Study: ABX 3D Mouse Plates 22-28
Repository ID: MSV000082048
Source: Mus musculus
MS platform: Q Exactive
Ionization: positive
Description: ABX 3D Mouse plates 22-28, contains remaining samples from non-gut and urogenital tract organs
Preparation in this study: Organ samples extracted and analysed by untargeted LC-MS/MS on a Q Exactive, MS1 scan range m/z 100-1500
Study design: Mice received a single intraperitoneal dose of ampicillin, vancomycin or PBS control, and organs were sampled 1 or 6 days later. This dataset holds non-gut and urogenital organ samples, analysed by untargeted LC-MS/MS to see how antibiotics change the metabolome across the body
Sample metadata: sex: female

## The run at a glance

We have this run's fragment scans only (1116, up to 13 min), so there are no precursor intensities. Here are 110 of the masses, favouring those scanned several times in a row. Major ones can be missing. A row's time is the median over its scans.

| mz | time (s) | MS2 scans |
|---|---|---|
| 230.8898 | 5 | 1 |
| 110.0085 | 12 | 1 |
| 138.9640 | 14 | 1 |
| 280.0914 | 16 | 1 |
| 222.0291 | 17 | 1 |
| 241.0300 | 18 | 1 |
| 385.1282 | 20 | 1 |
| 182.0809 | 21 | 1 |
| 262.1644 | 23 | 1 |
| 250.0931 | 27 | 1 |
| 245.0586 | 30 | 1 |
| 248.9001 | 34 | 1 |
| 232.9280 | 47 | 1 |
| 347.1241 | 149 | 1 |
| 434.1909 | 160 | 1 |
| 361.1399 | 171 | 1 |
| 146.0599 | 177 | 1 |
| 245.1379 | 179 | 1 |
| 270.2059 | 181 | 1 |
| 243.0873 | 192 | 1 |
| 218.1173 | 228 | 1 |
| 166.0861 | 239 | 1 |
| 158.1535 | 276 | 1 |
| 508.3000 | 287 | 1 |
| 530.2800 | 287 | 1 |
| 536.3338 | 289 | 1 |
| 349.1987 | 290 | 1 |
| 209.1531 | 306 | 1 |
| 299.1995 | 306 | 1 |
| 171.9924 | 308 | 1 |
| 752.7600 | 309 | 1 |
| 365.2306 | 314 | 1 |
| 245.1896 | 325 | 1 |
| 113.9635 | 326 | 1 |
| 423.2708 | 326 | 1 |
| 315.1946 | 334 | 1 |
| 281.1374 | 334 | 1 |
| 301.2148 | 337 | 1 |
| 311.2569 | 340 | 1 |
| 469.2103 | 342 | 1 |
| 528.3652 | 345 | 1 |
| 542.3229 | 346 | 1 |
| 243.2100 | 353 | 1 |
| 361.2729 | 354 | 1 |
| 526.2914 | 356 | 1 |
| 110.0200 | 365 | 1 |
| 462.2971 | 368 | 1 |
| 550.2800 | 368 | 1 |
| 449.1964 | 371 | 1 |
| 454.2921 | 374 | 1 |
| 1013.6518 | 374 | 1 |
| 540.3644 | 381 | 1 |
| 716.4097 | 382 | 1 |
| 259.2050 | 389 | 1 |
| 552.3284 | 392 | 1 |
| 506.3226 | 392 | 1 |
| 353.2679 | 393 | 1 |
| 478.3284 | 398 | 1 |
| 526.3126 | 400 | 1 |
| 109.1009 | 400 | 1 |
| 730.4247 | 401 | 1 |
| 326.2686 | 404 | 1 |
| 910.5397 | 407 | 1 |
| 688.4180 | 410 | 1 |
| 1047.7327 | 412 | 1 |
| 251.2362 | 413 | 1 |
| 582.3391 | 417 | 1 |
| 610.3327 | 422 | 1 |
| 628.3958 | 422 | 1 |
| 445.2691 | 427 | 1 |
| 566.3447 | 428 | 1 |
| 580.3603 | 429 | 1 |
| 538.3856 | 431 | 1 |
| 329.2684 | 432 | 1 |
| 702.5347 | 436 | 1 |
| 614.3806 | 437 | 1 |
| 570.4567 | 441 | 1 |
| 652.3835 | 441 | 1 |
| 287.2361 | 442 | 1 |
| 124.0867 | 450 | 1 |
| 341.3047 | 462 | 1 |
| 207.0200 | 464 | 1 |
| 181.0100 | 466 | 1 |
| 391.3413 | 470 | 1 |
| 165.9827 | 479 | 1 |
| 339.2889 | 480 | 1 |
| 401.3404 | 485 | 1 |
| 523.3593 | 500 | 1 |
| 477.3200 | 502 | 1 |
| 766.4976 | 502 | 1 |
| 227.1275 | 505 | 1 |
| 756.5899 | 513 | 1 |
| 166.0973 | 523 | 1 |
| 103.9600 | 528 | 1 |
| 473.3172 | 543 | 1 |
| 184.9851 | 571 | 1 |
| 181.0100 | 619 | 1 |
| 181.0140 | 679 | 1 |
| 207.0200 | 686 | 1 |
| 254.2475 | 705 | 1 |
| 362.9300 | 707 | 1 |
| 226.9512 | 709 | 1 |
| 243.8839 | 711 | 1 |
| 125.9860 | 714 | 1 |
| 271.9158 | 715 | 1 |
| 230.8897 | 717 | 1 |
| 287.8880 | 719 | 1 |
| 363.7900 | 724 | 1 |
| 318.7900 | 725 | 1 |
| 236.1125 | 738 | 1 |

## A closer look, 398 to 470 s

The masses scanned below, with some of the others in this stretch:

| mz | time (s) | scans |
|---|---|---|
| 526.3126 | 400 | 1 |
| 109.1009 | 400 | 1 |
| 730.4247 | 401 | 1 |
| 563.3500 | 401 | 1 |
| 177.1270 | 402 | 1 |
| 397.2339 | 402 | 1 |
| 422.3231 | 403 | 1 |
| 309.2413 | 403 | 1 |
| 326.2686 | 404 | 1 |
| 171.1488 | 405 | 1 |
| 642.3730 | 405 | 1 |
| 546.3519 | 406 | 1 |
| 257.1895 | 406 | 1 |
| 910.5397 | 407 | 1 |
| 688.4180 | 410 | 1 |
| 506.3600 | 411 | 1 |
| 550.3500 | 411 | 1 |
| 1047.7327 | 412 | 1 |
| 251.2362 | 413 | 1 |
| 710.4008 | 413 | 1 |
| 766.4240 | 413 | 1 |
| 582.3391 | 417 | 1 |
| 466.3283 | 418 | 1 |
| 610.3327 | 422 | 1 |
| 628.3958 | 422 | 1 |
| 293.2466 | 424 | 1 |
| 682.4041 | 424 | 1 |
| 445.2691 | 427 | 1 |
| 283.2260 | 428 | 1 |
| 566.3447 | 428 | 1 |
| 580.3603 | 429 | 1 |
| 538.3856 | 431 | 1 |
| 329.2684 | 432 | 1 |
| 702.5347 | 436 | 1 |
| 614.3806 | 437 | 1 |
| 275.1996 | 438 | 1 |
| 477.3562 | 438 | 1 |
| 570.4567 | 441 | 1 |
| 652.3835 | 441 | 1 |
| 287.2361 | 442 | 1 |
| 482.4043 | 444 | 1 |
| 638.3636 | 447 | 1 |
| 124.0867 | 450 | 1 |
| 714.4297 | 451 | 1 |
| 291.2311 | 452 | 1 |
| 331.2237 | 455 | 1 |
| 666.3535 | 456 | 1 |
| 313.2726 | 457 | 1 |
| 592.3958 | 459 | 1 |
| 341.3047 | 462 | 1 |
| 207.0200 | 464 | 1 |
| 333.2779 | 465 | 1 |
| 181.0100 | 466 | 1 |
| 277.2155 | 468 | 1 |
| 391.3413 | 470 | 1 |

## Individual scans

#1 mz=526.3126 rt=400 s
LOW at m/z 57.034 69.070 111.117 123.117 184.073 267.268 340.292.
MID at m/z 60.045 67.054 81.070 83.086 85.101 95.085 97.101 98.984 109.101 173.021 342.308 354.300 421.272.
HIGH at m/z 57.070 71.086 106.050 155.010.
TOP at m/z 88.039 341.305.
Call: Peaks explained: 341.305 C21H41O3+, 155.010 C3H8O5P+, 106.050 C3H8NO3+, 88.039 C3H6NO2+, 71.086 C5H11+, 57.070 C4H9+. Tentatively the lipid LPS 18:0 (C24H48NO9P, [M+H]+). Confidence 0.70.

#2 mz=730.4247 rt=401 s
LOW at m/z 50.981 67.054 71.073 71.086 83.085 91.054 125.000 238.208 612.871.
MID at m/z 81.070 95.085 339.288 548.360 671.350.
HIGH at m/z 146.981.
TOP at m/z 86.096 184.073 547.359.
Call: Mass differences fit C3H9N to 671.350. Fragment formulas: 146.981 C2H5NaO4P+, 86.096 C5H12N+. Ion formula probably C35H66NNaO11P+.

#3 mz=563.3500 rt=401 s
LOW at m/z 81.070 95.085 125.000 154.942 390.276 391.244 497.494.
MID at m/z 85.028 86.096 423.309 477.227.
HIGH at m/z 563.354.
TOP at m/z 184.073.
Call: Low-mass fragments fit 86.096 C5H12N+, 85.028 C4H5O2+. Ranked ion formulas (unconfirmed): C31H51N2O5S+, score 0.20.

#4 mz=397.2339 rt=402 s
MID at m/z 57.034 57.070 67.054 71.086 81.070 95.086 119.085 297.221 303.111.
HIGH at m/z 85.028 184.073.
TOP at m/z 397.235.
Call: Ranked ion formulas (unconfirmed): C18H38O7P+, score 0.59; C23H34NaO4+, score 0.10. Top candidate: [M+H]+ of C18H37O7P. Assuming C18H38O7P+: fragment formulas: 119.085 C9H11+, 95.086 C7H11+, 85.028 C4H5O2+, 81.070 C6H9+, 71.086 C5H11+, 57.070 C4H9+.

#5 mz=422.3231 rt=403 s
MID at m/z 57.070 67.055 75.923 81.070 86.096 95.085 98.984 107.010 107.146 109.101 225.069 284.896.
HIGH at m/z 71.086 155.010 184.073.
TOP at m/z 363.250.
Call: Mass differences fit C3H9N to 363.250. Low-mass fragments fit 109.101 C8H13+, 86.096 C5H12N+, 81.070 C6H9+, 71.086 C5H11+, 67.055 C5H7+. Ranked ion formulas (unconfirmed): C23H45NNaO4+, score 0.08. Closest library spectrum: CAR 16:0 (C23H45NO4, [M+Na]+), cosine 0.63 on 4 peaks; too weak to name it.

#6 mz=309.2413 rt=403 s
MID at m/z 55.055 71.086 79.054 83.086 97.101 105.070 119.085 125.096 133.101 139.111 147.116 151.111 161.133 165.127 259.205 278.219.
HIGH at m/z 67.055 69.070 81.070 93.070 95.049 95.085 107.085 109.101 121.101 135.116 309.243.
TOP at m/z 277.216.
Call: Assigned ions: 277.216 C18H29O2+, 93.070 C7H9+, 81.070 C6H9+. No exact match. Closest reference: FA 18:1;O methyl ester ([M+H-H2O]+ 295.2632), shifted by +13.9793 (+O -H2). That gives C19H33O3+. Probably CH2 oxidized to a carbonyl; the site is not known. The link is tentative.

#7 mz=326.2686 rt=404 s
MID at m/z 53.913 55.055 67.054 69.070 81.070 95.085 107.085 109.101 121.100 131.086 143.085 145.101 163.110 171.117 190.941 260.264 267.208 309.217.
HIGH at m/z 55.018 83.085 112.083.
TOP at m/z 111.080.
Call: Ion formula probably C19H36NO3+. Confidence 0.86.

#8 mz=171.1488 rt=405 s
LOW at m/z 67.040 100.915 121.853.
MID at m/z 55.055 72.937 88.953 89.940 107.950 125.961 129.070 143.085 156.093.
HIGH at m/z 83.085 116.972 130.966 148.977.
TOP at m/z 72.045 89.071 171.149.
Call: Fragment formulas: 89.071 C3H9N2O+, 83.085 C6H11+, 72.045 C3H6NO+, 55.055 C4H7+. [M+H]+ of C9H18N2O; best candidate, uncertain: 3-Cyclohexyl-1,1-dimethylurea, CN(C)C(=O)NC1CCCCC1. Confidence 0.58.
Chance of each structure for C9H18N2O [M+H]+:
- 3-Cyclohexyl-1,1-dimethylurea, CN(C)C(=O)NC1CCCCC1 0.58
- other 0.42

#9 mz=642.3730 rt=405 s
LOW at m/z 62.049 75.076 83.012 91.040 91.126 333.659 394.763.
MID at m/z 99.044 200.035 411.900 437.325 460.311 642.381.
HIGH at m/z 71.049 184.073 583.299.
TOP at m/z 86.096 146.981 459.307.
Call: Mass differences fit C3H9N to 583.299. Peaks explained: 583.299 C28H49NaO9P+, 200.035 C11H6NO3+, 146.981 C2H5NaO4P+, 99.044 C5H7O2+, 86.096 C5H12N+, 71.049 C4H7O+. Ion formula probably C31H58NNaO9P+.

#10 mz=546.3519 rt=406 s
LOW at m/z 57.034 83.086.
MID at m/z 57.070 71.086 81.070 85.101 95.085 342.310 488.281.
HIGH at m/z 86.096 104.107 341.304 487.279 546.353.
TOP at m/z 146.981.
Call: Mass differences fit C3H9N to 487.279. Peaks explained: 487.279 C23H45NaO7P+, 146.981 C2H5NaO4P+, 86.096 C5H12N+. Likely formula C26H54NO7P ([M+Na]+, ion C26H54NNaO7P+). Confidence 1.00. Class: Glycerophospholipids.

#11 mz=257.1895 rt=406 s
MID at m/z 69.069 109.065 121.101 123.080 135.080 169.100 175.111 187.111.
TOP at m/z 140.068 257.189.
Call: Peaks explained: 187.111 C13H15O+, 109.065 C7H9O+. Ion formula probably C18H25O+. Confidence 0.50.
Chance of each structure for C18H24O [M+H]+:
- 5,5,8,8-tetramethyl-3,4,6,7-tetrahydro-2H-anthracen-1-one, CC1(C)CCC(C)(C)c2cc3c(cc21)CCCC3=O 0.11
- C=C1CCCC2(C)c3cc(OC)c(C)cc3CCC12 0.03
- other 0.86

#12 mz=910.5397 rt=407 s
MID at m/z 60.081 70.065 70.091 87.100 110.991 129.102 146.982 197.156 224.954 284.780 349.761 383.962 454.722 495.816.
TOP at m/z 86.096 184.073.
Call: Low-mass fragments fit 129.102 C6H13N2O+, 86.096 C5H12N+, 70.065 C4H8N+, 60.081 C3H10N+.

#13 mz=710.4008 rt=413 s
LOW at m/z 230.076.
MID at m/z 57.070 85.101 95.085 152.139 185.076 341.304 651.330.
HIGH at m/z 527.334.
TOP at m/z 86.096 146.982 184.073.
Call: Ion formula probably C35H62NNaO10P+. Another ion of the same compound would help confirm this. Confidence 0.72.

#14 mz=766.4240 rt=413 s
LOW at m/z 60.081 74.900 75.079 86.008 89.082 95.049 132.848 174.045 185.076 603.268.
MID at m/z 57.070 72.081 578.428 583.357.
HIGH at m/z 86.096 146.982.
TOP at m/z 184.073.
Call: Low-mass fragments fit 86.096 C5H12N+, 72.081 C4H10N+.

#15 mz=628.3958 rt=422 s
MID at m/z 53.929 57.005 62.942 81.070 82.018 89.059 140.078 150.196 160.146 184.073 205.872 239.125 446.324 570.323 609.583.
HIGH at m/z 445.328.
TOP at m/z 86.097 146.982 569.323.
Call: Fragments: 146.982 C2H5NaO4P+, 86.097 C5H12N+. Likely formula C31H60NO8P ([M+Na]+, ion C31H60NNaO8P+). Confidence 0.95.

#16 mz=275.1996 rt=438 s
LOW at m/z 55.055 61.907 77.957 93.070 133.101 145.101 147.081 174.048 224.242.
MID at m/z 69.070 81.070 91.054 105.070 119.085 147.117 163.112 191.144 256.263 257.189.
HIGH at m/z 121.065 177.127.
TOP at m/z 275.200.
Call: Assigned ions: 177.127 C12H17O+, 163.112 C11H15O+, 147.117 C11H15+, 121.065 C8H9O+. Ion formula C18H27O2+; adduct and structure open. Confidence 1.00.

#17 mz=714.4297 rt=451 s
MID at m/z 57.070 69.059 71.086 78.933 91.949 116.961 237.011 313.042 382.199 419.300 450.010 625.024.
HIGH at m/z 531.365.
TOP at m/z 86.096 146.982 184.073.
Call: Low-mass fragments fit 86.096 C5H12N+, 71.086 C5H11+, 57.070 C4H9+. Ranked ion formulas (unconfirmed): C35H66NNaO10P+, score 0.19.

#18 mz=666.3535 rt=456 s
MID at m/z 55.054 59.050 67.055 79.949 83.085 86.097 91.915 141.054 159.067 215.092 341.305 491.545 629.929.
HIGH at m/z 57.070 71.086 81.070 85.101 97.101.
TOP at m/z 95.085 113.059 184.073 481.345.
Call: Low-mass fragments fit 113.059 C6H9O2+, 95.085 C7H11+, 81.070 C6H9+, 71.086 C5H11+, 57.070 C4H9+. Ranked ion formulas (unconfirmed): C38H53NO7P+, score 0.12.

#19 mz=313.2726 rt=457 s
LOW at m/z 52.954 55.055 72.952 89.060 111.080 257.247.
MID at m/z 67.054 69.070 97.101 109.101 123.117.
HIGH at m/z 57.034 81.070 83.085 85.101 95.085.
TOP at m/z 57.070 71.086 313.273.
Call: Peaks explained: 95.085 C7H11+, 85.101 C6H13+, 81.070 C6H9+, 71.086 C5H11+, 57.070 C4H9+, 57.034 C3H5O+. Ion formula C19H37O3+; adduct and structure open. Confidence 1.00.

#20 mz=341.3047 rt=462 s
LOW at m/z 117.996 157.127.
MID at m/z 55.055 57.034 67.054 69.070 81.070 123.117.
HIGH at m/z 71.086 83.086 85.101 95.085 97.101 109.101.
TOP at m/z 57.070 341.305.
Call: Peaks explained: 109.101 C8H13+, 95.085 C7H11+, 85.101 C6H13+, 83.086 C6H11+, 71.086 C5H11+, 57.070 C4H9+. Ion formula C21H41O3+; adduct and structure open. Confidence 1.00. Class: Glycerolipids.

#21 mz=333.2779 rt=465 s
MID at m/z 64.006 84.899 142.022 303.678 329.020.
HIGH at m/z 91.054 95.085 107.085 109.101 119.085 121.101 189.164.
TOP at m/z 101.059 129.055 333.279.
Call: Fragment formulas: 189.164 C14H21+, 121.101 C9H13+, 101.059 C5H9O2+. Likely formula C22H36O2 ([M+H]+, ion C22H37O2+). Confidence 0.81.
Chance of each structure for C22H36O2 [M+H]+:
- Ganaxolone, CC(=O)C1CCC2C3CCC4CC(C)(O)CCC4(C)C3CCC12C 0.32
- C=CCC1(O)CCC2C3CCC4CC(O)CCC4(C)C3CCC21C 0.06
- other 0.62

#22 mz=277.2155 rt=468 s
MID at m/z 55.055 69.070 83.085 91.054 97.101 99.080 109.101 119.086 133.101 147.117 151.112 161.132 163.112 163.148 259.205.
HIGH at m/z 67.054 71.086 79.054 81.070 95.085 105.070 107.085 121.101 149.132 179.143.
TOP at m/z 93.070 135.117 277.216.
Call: Peaks explained: 135.117 C10H15+, 121.101 C9H13+, 107.085 C8H11+, 93.070 C7H9+, 81.070 C6H9+, 79.054 C6H7+. Ion formula C18H29O2+; adduct and structure open. Confidence 1.00.

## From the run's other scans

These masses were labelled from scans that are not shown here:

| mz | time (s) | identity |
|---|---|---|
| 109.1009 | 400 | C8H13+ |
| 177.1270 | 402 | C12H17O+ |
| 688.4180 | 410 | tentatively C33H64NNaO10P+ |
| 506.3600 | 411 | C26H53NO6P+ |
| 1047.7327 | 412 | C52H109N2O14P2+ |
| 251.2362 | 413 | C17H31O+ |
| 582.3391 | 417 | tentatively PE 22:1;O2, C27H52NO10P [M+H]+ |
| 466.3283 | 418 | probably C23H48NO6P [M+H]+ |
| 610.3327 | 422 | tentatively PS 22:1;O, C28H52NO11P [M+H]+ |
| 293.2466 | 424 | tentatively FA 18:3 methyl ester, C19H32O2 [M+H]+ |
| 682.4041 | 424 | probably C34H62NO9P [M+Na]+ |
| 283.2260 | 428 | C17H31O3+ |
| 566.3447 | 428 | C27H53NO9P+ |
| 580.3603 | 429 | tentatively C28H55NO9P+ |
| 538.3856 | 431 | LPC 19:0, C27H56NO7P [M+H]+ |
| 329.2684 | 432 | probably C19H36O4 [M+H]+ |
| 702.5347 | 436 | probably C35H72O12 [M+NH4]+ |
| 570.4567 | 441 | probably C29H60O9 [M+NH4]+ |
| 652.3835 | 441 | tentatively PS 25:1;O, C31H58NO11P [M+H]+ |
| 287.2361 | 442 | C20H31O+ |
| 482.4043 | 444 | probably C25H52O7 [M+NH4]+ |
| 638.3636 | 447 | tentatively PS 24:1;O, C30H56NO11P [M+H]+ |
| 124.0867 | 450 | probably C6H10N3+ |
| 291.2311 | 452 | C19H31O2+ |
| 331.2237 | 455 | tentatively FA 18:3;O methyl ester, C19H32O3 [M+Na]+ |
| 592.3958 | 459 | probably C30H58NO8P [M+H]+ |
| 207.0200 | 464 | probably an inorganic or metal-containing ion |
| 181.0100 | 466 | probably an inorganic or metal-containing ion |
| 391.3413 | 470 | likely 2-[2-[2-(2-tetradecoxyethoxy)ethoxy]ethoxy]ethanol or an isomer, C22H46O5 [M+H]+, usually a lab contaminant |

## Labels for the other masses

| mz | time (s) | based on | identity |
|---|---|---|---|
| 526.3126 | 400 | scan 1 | tentatively LPS 18:0, C24H48NO9P [M+H]+ |
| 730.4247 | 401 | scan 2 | tentatively C35H66NNaO11P+ |
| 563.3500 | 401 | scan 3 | unknown |
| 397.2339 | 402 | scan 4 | unknown |
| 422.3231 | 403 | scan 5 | unknown |
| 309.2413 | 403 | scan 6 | C19H33O3+ |
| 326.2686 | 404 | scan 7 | tentatively C19H36NO3+ |
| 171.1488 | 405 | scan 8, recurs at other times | tentatively 3-Cyclohexyl-1,1-dimethylurea, C9H18N2O [M+H]+ (perhaps background, or a peak's tail) |
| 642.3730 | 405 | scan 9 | tentatively C31H58NNaO9P+ |
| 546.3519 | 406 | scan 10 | probably C26H54NO7P [M+Na]+ |
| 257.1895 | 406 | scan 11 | tentatively C18H25O+ |
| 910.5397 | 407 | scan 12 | unknown |
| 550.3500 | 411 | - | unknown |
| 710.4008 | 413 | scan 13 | tentatively C35H62NNaO10P+ |
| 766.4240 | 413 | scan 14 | unknown |
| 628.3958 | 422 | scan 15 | probably C31H60NO8P [M+Na]+ |
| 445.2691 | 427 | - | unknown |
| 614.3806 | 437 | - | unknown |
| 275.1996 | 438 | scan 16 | C18H27O2+ |
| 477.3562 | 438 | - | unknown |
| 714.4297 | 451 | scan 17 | unknown |
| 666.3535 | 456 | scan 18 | unknown |
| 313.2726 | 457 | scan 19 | C19H37O3+ |
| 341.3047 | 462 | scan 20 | C21H41O3+ |
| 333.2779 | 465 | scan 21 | probably C22H36O2 [M+H]+ |
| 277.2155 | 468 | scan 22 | C18H29O2+ |